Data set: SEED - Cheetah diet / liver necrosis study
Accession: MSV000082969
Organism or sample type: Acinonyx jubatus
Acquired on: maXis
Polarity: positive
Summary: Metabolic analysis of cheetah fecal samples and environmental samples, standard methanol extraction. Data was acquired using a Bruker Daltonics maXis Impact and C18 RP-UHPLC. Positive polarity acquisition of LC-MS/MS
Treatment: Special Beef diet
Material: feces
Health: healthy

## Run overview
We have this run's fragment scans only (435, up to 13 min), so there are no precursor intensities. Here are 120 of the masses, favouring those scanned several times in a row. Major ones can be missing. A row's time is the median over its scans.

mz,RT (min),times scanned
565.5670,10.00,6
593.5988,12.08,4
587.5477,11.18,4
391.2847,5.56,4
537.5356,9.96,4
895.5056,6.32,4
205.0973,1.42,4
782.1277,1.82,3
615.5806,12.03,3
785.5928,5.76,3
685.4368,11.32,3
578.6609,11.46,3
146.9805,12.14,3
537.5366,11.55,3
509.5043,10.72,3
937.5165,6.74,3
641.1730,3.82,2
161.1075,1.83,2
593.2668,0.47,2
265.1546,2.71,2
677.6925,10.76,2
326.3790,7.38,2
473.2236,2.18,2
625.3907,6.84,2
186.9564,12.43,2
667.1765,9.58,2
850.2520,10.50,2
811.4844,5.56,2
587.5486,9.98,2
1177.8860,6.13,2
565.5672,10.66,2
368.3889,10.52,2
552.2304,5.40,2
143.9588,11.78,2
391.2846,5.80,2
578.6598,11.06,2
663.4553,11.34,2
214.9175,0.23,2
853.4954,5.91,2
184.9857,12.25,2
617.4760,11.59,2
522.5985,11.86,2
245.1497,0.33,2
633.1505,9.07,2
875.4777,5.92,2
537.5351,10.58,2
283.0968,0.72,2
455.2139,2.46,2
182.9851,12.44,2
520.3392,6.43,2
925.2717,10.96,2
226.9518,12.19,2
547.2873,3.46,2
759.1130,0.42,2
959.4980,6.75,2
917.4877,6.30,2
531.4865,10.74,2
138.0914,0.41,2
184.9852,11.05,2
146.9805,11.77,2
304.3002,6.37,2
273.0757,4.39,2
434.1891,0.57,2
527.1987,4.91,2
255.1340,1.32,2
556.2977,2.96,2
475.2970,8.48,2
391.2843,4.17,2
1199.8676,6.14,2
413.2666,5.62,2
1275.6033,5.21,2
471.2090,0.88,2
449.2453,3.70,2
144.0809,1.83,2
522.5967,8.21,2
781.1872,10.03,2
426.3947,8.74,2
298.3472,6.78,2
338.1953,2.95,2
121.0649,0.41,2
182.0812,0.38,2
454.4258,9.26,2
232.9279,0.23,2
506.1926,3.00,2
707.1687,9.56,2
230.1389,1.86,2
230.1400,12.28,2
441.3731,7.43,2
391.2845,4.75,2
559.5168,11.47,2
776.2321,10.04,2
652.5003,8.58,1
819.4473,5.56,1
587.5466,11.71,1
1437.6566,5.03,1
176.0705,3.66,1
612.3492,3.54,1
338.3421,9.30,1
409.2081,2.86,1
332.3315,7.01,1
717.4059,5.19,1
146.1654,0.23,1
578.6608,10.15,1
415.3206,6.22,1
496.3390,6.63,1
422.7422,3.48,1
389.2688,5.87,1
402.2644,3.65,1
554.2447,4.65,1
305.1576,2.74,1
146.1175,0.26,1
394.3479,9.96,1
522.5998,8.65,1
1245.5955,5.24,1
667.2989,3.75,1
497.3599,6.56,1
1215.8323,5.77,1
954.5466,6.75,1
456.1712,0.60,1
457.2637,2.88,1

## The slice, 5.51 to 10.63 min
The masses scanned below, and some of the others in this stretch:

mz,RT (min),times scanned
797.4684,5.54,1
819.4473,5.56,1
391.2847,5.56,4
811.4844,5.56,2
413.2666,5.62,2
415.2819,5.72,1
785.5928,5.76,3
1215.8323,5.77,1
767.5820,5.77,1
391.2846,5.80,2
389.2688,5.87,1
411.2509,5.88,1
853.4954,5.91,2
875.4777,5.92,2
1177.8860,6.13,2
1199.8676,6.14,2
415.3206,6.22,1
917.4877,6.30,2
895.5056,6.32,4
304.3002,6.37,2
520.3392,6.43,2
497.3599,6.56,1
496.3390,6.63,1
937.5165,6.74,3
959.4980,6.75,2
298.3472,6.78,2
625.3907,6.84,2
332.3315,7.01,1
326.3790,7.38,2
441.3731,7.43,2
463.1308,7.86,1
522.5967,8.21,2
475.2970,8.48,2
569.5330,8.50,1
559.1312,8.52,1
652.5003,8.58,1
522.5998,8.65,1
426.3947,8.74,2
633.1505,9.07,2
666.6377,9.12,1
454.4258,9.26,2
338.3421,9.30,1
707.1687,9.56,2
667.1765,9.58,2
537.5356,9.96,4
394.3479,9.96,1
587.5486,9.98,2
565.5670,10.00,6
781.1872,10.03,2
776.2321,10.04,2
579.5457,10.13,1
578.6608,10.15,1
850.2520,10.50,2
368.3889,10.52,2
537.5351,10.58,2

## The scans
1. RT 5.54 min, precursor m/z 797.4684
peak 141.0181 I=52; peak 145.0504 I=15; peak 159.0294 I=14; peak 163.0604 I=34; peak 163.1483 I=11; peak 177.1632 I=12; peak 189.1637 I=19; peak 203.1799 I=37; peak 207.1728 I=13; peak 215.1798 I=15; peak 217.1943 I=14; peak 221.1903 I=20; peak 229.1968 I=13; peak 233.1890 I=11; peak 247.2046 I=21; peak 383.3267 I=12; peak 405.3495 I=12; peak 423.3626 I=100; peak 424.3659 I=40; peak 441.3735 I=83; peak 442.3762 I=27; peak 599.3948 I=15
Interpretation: [M+H]+ of C42H68O14; a weak lead is Soyasaponin III, CC1(C)CC(O)C2(C)CCC3(C)C(=CCC4C5(C)CCC(OC6OC(C(=O)O)C(O)C(O)C6OC6OC(CO)C(O)C(O)C6O)C(C)(CO)C5CCC43C)C2C1 or something close to it. (p = 0.68). Likely class: Prenol lipids.
Annotated peaks:
599.3948: C36H55O7+
441.3735: C30H49O2+
423.3626: C30H47O+
221.1903: C15H25O+
217.1943: C16H25+
215.1798: C16H23+
203.1799: C15H23+
189.1637: C14H21+
177.1632: C13H21+
163.1483: C12H19+
163.0604: C6H11O5+
159.0294: C6H7O5+
145.0504: C6H9O4+
141.0181: C6H5O4+

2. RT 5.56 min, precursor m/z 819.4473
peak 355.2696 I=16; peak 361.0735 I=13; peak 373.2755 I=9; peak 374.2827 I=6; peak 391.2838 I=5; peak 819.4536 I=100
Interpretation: Elutes with scan 1, and together they fit one molecule, C42H68O14, as [M+H]+ there and [M+Na]+ here. So this ion is probably C42H68NaO14+.
Annotated peaks:
819.4536: precursor
391.2838: C24H39O4+
374.2827: C24H38O3+•
361.0735: C12H18NaO11+
Possible structures for C42H68O14 [M+Na]+ (probability):
Soyasaponin III, CC1(C)CC(O)C2(C)CCC3(C)C(=CCC4C5(C)CCC(OC6OC(C(=O)O)C(O)C(O)C6OC6OC(CO)C(O)C(O)C6O)C(C)(CO)C5CCC43C)C2C1, p=30%
something else, p=70%

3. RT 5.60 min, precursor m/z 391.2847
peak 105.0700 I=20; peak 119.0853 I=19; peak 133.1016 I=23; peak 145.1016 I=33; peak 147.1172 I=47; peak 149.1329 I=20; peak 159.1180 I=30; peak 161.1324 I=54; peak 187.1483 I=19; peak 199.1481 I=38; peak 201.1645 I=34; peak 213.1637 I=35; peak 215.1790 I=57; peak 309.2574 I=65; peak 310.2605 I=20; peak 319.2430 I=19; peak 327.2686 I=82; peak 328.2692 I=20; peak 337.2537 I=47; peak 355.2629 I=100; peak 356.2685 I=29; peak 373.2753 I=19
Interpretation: Putatively 12-Ketolithocholic acid (C24H38O4, [M+H]+): CC(CCC(=O)O)C1CCC2C3CCC4CC(O)CCC4(C)C3CC(=O)C12C A positional isomer or stereoisomer could give the same spectrum. (Steroids and steroid derivatives).
Annotated peaks:
373.2753: C24H37O3+ loss of H2O
355.2629: C24H35O2+ loss of 2 H2O
337.2537: C24H33O+ loss of 3 H2O
327.2686: C23H35O+ loss of CH2O2 + H2O
319.2430: C24H31+
309.2574: C23H33+
215.1790: C16H23+
213.1637: C16H21+
201.1645: C15H21+
199.1481: C15H19+
187.1483: C14H19+
161.1324: C12H17+
149.1329: C11H17+
147.1172: C11H15+
145.1016: C11H13+
133.1016: C10H13+
119.0853: C9H11+
105.0700: C8H9+

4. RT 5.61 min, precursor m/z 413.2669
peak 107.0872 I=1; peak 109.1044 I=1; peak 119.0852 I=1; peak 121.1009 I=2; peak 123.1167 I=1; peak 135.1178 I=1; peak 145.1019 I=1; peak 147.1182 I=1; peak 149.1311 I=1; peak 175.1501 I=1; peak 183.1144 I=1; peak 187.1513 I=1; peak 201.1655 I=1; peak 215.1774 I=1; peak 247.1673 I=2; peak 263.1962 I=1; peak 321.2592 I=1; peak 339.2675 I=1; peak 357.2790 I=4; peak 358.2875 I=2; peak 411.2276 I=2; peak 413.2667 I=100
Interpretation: Comes out with scan 3, and the two masses fit one molecule, C24H38O4, as [M+H]+ there and [M+Na]+ here. So this ion is probably C24H38NaO4+.
Annotated peaks:
413.2667: precursor
339.2675: C24H35O+
247.1673: C14H24NaO2+
145.1019: C11H13+
135.1178: C10H15+
123.1167: C9H15+
121.1009: C9H13+
119.0852: C9H11+
Possible structures for C24H38O4 [M+Na]+ (probability):
3beta,6beta-Dihydroxychol-4-en-24-oic Acid, CC(CCC(=O)O)C1CCC2C3CC(O)C4=CC(O)CCC4(C)C3CCC12C, p=13%
3alpha,7beta-Dihydroxy-5beta-chol-22-en-24-oic Acid, CC(C=CC(=O)O)C1CCC2C3C(O)CC4CC(O)CCC4(C)C3CCC12C, p=7%
COC(=O)CC(C)C1CCC2C3CC=C4CC(O)CC(O)C4(C)C3CCC12C, p=6%
something else, p=74%

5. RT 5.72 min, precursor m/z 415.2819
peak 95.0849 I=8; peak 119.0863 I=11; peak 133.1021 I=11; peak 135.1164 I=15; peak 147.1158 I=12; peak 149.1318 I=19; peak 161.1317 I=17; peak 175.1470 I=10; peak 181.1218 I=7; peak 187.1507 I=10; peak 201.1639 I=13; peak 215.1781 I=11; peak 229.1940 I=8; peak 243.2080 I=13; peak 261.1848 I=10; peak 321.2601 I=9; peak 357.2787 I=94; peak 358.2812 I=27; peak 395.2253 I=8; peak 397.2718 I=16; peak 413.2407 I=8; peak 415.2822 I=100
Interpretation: [M+Na]+, C24H40O4, CC(CCC(=O)O)C1CCC2C3C(O)CC4CC(O)CCC4(C)C3CCC12C, ChenoDeoxyCholic acid [level 2] The spectrum does not separate it from Isodeoxycholic acid (CC(CCC(=O)O)C1CCC2C3C(O)CC4CCCCC4(C)C3CC(O)C12C).
Annotated peaks:
415.2822: precursor
397.2718: C24H38NaO3+ loss of H2O
357.2787: C24H37O2+
261.1848: C17H25O2+
201.1639: C15H21+
181.1218: C11H17O2+
161.1317: C12H17+
149.1318: C11H17+
135.1164: C10H15+
133.1021: C10H13+
119.0863: C9H11+
95.0849: C7H11+

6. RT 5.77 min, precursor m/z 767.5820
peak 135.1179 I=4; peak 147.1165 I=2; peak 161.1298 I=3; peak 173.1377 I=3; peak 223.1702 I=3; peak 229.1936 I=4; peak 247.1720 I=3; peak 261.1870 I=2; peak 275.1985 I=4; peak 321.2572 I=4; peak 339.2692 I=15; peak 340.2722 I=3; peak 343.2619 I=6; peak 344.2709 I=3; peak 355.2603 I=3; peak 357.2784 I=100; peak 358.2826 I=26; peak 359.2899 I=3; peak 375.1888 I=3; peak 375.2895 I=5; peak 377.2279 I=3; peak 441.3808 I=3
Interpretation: C48H79O7+; most likely C48H78O7 as [M+H]+. No structure assigned. (p = 0.89). Likely class: Steroids and steroid derivatives.
Annotated peaks:
375.2895: C24H39O3+
357.2784: C24H37O2+
339.2692: C24H35O+
321.2572: C24H33+
Possible structures for C48H78O7 [M+H]+ (probability):
CC(CCC(=O)OC1CCC2(C)C(C1)CC(O)C1C2CCC2(C)C(C(C)CCC(=O)O)CCC12)C1CCC2C3C(O)CC4CC(O)CCC4(C)C3CCC12C, p=12%
CC(CCC(=O)OC1CCC2(C)C(CCC3C2CC(O)C2(C)C(C(C)CCC(=O)O)CCC32)C1)C1CCC2C3CCC4CC(O)CCC4(C)C3CC(O)C12C, p=8%
CC(CCC(=O)O)C1CCC2C3C(O)CC4CC(OC(=O)CCC(C)C5CCC6C7CCC8CC(O)CCC8(C)C7CC(O)C56C)CCC4(C)C3CCC12C, p=3%
CC(CCC(=O)OC1CCC2(C)C(C1)CC(O)C1C2CCC2(C)C(C(C)CCC(=O)O)CCC12)C1CCC2C3CC(O)C4CC(O)CCC4(C)C3CCC12C, p=3%
CC(CCC(=O)OC1CC2CC(O)CCC2(C)C2CCC3(C)C(C(C)CCC(=O)O)CCC3C12)C1CCC2C3C(O)CC4CC(O)CCC4(C)C3CCC12C, p=3%
something else, p=71%

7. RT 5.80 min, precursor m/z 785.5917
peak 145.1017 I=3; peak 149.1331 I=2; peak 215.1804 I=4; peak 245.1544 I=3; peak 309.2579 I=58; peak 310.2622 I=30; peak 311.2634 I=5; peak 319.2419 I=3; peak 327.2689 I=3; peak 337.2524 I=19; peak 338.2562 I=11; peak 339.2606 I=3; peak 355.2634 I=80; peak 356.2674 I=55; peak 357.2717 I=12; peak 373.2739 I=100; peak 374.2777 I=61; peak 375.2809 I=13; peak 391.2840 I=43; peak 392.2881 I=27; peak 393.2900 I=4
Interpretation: Comes out with scan 5, and the two masses fit one molecule, C24H40O4, as [M+Na]+ there and [2M+H]+ here. The ion is then C48H81O8+.
Annotated peaks:
391.2840: C24H39O4+
373.2739: C24H37O3+
355.2634: C24H35O2+
337.2524: C24H33O+
309.2579: C23H33+

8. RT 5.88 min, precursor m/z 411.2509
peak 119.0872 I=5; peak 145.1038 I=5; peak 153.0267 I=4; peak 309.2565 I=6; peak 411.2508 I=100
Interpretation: The ion is C24H36NaO4+.

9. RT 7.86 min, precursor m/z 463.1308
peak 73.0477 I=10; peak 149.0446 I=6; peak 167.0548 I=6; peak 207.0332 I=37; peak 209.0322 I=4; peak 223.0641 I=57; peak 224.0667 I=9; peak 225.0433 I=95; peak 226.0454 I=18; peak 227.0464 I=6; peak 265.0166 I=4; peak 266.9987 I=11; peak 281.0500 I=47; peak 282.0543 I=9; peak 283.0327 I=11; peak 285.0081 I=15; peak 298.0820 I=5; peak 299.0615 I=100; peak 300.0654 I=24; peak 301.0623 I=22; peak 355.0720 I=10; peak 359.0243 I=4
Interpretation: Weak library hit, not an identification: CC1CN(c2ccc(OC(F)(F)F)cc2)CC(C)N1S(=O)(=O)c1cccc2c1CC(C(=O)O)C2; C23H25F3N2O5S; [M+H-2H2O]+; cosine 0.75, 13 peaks. Formula: undetermined. Low-mass fragments fit 149.0446 C5H9O5+.

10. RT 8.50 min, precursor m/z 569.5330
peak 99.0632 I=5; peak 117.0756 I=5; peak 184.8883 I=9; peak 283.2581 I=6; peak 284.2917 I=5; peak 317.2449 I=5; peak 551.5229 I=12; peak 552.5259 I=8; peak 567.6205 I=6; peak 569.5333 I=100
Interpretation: Reads as inorganic or metal-containing ion. (p = 0.80)

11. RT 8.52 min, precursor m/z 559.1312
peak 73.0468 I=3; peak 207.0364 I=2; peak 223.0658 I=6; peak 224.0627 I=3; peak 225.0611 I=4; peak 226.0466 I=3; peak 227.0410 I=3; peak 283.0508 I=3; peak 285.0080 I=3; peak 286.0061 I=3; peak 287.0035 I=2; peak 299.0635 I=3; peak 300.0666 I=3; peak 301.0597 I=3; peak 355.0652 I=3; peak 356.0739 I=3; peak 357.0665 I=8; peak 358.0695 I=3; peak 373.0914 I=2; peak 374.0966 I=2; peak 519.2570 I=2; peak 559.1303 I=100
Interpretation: Reads as siloxane background ion. A better scan would help confirm this. (p = 0.93)

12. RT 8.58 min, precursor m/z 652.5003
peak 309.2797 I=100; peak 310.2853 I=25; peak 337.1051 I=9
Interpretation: [M+NH4]+ of C34H66O10; a weak lead is CCCCCCCCC=CCCCCCCCC(=O)OCCOCCOCCOCCOCCOCCOCCOCCO or something close to it. (p = 0.58). Likely class: Fatty Acyls.
Annotated peaks:
309.2797: C20H37O2+

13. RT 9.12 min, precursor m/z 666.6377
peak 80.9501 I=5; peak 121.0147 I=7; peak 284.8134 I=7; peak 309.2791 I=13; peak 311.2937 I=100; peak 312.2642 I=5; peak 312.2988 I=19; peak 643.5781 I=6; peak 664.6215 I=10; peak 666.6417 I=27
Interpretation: Best ion formula, uncertain: C42H84NO4+. (p = 0.64).
Annotated peaks:
666.6417: precursor
311.2937: C20H39O2+
309.2791: C20H37O2+

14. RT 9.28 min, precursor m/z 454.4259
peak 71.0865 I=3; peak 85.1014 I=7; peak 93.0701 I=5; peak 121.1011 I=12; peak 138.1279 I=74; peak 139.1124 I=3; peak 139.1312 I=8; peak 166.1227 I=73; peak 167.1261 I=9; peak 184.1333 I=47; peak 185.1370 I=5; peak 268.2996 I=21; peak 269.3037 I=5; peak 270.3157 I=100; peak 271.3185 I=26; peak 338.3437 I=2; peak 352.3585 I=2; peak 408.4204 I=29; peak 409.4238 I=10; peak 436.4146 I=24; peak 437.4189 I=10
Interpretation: [M+H]+ of C28H55NO3; a weak lead is 10-(octadecylamino)-10-oxodecanoic acid, CCCCCCCCCCCCCCCCCCNC(=O)CCCCCCCCC(=O)O or something close to it. (p = 0.69).
Annotated peaks:
436.4146: C28H54NO2+ loss of H2O
408.4204: C27H54NO+ loss of CH2O2
270.3157: C18H40N+
268.2996: C18H38N+
184.1333: C10H18NO2+
166.1227: C10H16NO+
138.1279: C9H16N+
121.1011: C9H13+
93.0701: C7H9+
85.1014: C6H13+

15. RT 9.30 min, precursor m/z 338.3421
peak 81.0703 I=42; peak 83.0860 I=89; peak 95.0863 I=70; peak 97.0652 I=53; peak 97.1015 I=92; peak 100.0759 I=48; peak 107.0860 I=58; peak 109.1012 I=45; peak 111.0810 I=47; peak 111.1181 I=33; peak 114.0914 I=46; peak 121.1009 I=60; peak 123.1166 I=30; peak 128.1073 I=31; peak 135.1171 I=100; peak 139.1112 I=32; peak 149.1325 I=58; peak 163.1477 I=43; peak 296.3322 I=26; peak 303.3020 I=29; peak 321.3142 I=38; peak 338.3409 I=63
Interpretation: C22H44NO+; most likely C22H43NO as [M+H]+. No structure assigned. (p = 0.97). Likely class: Fatty Acyls.
Annotated peaks:
338.3409: precursor
321.3142: C22H41O+ loss of NH3
296.3322: C20H42N+ loss of C2H2O
163.1477: C12H19+
149.1325: C11H17+
139.1112: C9H15O+
135.1171: C10H15+
128.1073: C7H14NO+
123.1166: C9H15+
121.1009: C9H13+
114.0914: C6H12NO+
111.0810: C7H11O+
109.1012: C8H13+
107.0860: C8H11+
100.0759: C5H10NO+
97.1015: C7H13+
97.0652: C6H9O+
95.0863: C7H11+
83.0860: C6H11+
81.0703: C6H9+

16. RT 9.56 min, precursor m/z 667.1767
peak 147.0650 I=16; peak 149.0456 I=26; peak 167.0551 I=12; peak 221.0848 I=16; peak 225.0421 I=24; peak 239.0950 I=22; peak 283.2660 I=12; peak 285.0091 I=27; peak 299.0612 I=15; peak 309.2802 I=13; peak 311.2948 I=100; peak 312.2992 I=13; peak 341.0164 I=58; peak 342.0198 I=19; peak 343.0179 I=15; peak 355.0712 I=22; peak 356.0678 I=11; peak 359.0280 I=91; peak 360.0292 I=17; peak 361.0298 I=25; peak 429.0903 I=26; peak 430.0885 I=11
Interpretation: Reads as siloxane background ion. (p = 0.95)

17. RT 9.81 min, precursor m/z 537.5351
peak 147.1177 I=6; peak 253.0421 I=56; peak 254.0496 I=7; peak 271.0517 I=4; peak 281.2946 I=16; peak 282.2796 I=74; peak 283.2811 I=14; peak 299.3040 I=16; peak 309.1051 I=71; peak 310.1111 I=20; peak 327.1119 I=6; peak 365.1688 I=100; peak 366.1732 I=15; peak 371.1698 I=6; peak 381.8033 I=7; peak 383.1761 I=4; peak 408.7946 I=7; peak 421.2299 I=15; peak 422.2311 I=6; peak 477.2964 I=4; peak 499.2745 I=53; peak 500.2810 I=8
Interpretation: The ion is C34H69N2O2+. Much of the strong signal is not assigned to this ion.

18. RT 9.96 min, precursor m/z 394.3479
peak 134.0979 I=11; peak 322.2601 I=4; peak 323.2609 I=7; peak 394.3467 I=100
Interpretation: The ion is C28H44N+. A better scan would help confirm this.

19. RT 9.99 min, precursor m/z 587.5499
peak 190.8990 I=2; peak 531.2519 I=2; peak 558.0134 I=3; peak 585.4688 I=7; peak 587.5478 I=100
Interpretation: The ion is C36H72N2NaO2+. Another ion of the same compound would help confirm this.

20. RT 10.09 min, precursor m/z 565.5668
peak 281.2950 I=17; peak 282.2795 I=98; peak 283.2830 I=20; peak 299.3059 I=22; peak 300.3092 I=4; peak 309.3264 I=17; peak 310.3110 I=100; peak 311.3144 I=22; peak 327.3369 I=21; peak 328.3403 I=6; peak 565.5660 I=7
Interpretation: Likely N-[2-(hexadecanoylamino)ethyl]octadecanamide, CCCCCCCCCCCCCCCCCC(=O)NCCNC(=O)CCCCCCCCCCCCCCC or a close isomer (C36H72N2O2, [M+H]+). (p = 0.73). Likely class: Fatty Acyls.
Annotated peaks:
565.5660: precursor
327.3369: C20H43N2O+
310.3110: C20H40NO+
309.3264: C20H41N2+
299.3059: C18H39N2O+
282.2795: C18H36NO+
281.2950: C18H37N2+

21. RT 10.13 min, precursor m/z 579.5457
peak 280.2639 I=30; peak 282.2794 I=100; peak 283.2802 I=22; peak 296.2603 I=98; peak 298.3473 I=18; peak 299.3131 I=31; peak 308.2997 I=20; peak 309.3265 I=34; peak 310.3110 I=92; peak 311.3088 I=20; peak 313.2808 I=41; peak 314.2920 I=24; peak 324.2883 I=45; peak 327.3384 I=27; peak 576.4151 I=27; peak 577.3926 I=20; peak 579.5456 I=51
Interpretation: C36H71N2O3+; most likely C36H70N2O3 as [M+H]+. No structure assigned.

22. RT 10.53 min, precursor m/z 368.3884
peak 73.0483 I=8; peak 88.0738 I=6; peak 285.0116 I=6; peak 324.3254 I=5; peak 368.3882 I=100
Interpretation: Best ion formula, uncertain: C24H50NO+.

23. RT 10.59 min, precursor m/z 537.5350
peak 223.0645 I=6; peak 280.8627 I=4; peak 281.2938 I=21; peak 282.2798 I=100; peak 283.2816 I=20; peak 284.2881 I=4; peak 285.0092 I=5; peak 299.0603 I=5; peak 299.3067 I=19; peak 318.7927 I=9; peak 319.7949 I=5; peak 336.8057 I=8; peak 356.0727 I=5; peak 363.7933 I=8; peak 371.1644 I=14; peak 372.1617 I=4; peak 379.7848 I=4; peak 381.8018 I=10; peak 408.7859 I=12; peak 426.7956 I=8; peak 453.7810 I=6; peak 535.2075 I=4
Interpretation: [M+H]+ of C34H68N2O2; a weak lead is N-[2-(hexadecanoylamino)ethyl]hexadecanamide, CCCCCCCCCCCCCCCC(=O)NCCNC(=O)CCCCCCCCCCCCCCC or something close to it. (p = 0.63). Likely class: Fatty Acyls.
Annotated peaks:
299.3067: C18H39N2O+
282.2798: C18H36NO+

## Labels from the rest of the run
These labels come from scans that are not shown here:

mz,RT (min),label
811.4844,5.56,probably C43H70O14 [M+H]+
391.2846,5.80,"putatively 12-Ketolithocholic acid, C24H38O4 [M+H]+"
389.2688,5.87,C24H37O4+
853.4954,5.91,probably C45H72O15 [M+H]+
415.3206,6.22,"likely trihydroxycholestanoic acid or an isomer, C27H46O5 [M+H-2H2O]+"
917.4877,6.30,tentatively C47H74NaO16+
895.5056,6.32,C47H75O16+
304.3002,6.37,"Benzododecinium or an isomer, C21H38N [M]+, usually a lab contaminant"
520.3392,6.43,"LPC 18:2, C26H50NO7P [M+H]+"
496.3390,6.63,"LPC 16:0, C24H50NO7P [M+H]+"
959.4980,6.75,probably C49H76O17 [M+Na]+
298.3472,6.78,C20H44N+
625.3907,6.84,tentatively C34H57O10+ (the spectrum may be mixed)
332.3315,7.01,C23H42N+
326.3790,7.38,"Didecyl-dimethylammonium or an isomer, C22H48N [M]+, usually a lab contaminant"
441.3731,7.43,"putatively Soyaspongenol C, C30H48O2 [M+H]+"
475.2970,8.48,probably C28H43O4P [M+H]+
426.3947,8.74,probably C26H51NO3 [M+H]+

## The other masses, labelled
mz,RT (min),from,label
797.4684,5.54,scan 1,"tentatively Soyasaponin III or an isomer, C42H68O14 [M+H]+"
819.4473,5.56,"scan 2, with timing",probably [M+Na]+ of the molecule that gives 797.4684 (tentatively Soyasaponin III or an isomer)
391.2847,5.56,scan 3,"putatively 12-Ketolithocholic acid, C24H38O4 [M+H]+"
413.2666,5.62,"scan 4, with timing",probably [M+Na]+ of the molecule that gives 391.2847 (putatively 12-Ketolithocholic acid)
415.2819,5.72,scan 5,"putatively ChenoDeoxyCholic acid or an isomer, C24H40O4 [M+Na]+"
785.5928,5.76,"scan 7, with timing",probably [2M+H]+ of the molecule that gives 415.2819 (putatively ChenoDeoxyCholic acid or an isomer)
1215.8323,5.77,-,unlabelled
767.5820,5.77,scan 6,probably C48H78O7 [M+H]+
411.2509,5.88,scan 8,probably C24H36NaO4+
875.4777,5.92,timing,probably [M+Na]+ of the molecule that gives 853.4954 (C45H72O15)
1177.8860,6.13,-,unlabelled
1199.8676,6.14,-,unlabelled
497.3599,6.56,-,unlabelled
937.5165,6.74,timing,probably [M+H]+ of the molecule that gives 959.4980 (C49H76O17)
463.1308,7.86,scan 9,unlabelled
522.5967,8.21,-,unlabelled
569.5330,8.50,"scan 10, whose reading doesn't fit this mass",unlabelled
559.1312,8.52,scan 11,probably a siloxane background ion
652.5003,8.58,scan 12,"tentatively CCCCCCCCC=CCCCCCCCC(=O)OCCOCCOCCOCCOCCOCCOCCOCCO or an isomer, C34H66O10 [M+NH4]+, usually a lab contaminant"
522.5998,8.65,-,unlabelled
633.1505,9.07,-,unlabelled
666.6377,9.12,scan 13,tentatively C42H84NO4+
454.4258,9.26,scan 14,"tentatively 10-(octadecylamino)-10-oxodecanoic acid or an isomer, C28H55NO3 [M+H]+, usually a lab contaminant"
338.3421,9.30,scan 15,probably C22H43NO [M+H]+
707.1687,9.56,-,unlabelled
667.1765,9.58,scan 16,probably a siloxane background ion
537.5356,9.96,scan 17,probably C34H69N2O2+ (the spectrum may be mixed)
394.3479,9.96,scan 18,probably C28H44N+
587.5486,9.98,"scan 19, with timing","probably [M+Na]+ of the molecule that gives 565.5670 (likely N-[2-(hexadecanoylamino)ethyl]octadecanamide or an isomer), usually a lab contaminant"
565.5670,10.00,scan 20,"likely N-[2-(hexadecanoylamino)ethyl]octadecanamide or an isomer, C36H72N2O2 [M+H]+, usually a lab contaminant"
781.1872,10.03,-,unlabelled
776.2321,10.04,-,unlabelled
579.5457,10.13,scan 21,probably C36H70N2O3 [M+H]+
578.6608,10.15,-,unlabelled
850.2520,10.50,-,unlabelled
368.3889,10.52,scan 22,tentatively C24H50NO+
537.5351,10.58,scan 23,"tentatively N-[2-(hexadecanoylamino)ethyl]hexadecanamide or an isomer, C34H68N2O2 [M+H]+, usually a lab contaminant"

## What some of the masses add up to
- At 5.54 min, 2 masses probably come from one molecule, tentatively Soyasaponin III or an isomer (C42H68O14): 797.4684 [M+H]+ and 819.4473 [M+Na]+.
- At 5.56 min, 2 masses probably come from one molecule, putatively 12-Ketolithocholic acid (C24H38O4): 391.2847 [M+H]+ and 413.2666 [M+Na]+.
- At 5.72 min, 2 masses probably come from one molecule, putatively ChenoDeoxyCholic acid or an isomer (C24H40O4): 415.2819 [M+Na]+ and 785.5928 [2M+H]+.
- At 5.91 min, 2 masses probably come from one molecule, C45H72O15: 853.4954 [M+H]+ and 875.4777 [M+Na]+.
- At 6.75 min, 2 masses probably come from one molecule, C49H76O17: 959.4980 [M+Na]+ and 937.5165 [M+H]+.
- At 10.00 min, 2 masses probably come from one molecule, likely N-[2-(hexadecanoylamino)ethyl]octadecanamide or an isomer (C36H72N2O2), usually a lab contaminant: 565.5670 [M+H]+ and 587.5486 [M+Na]+.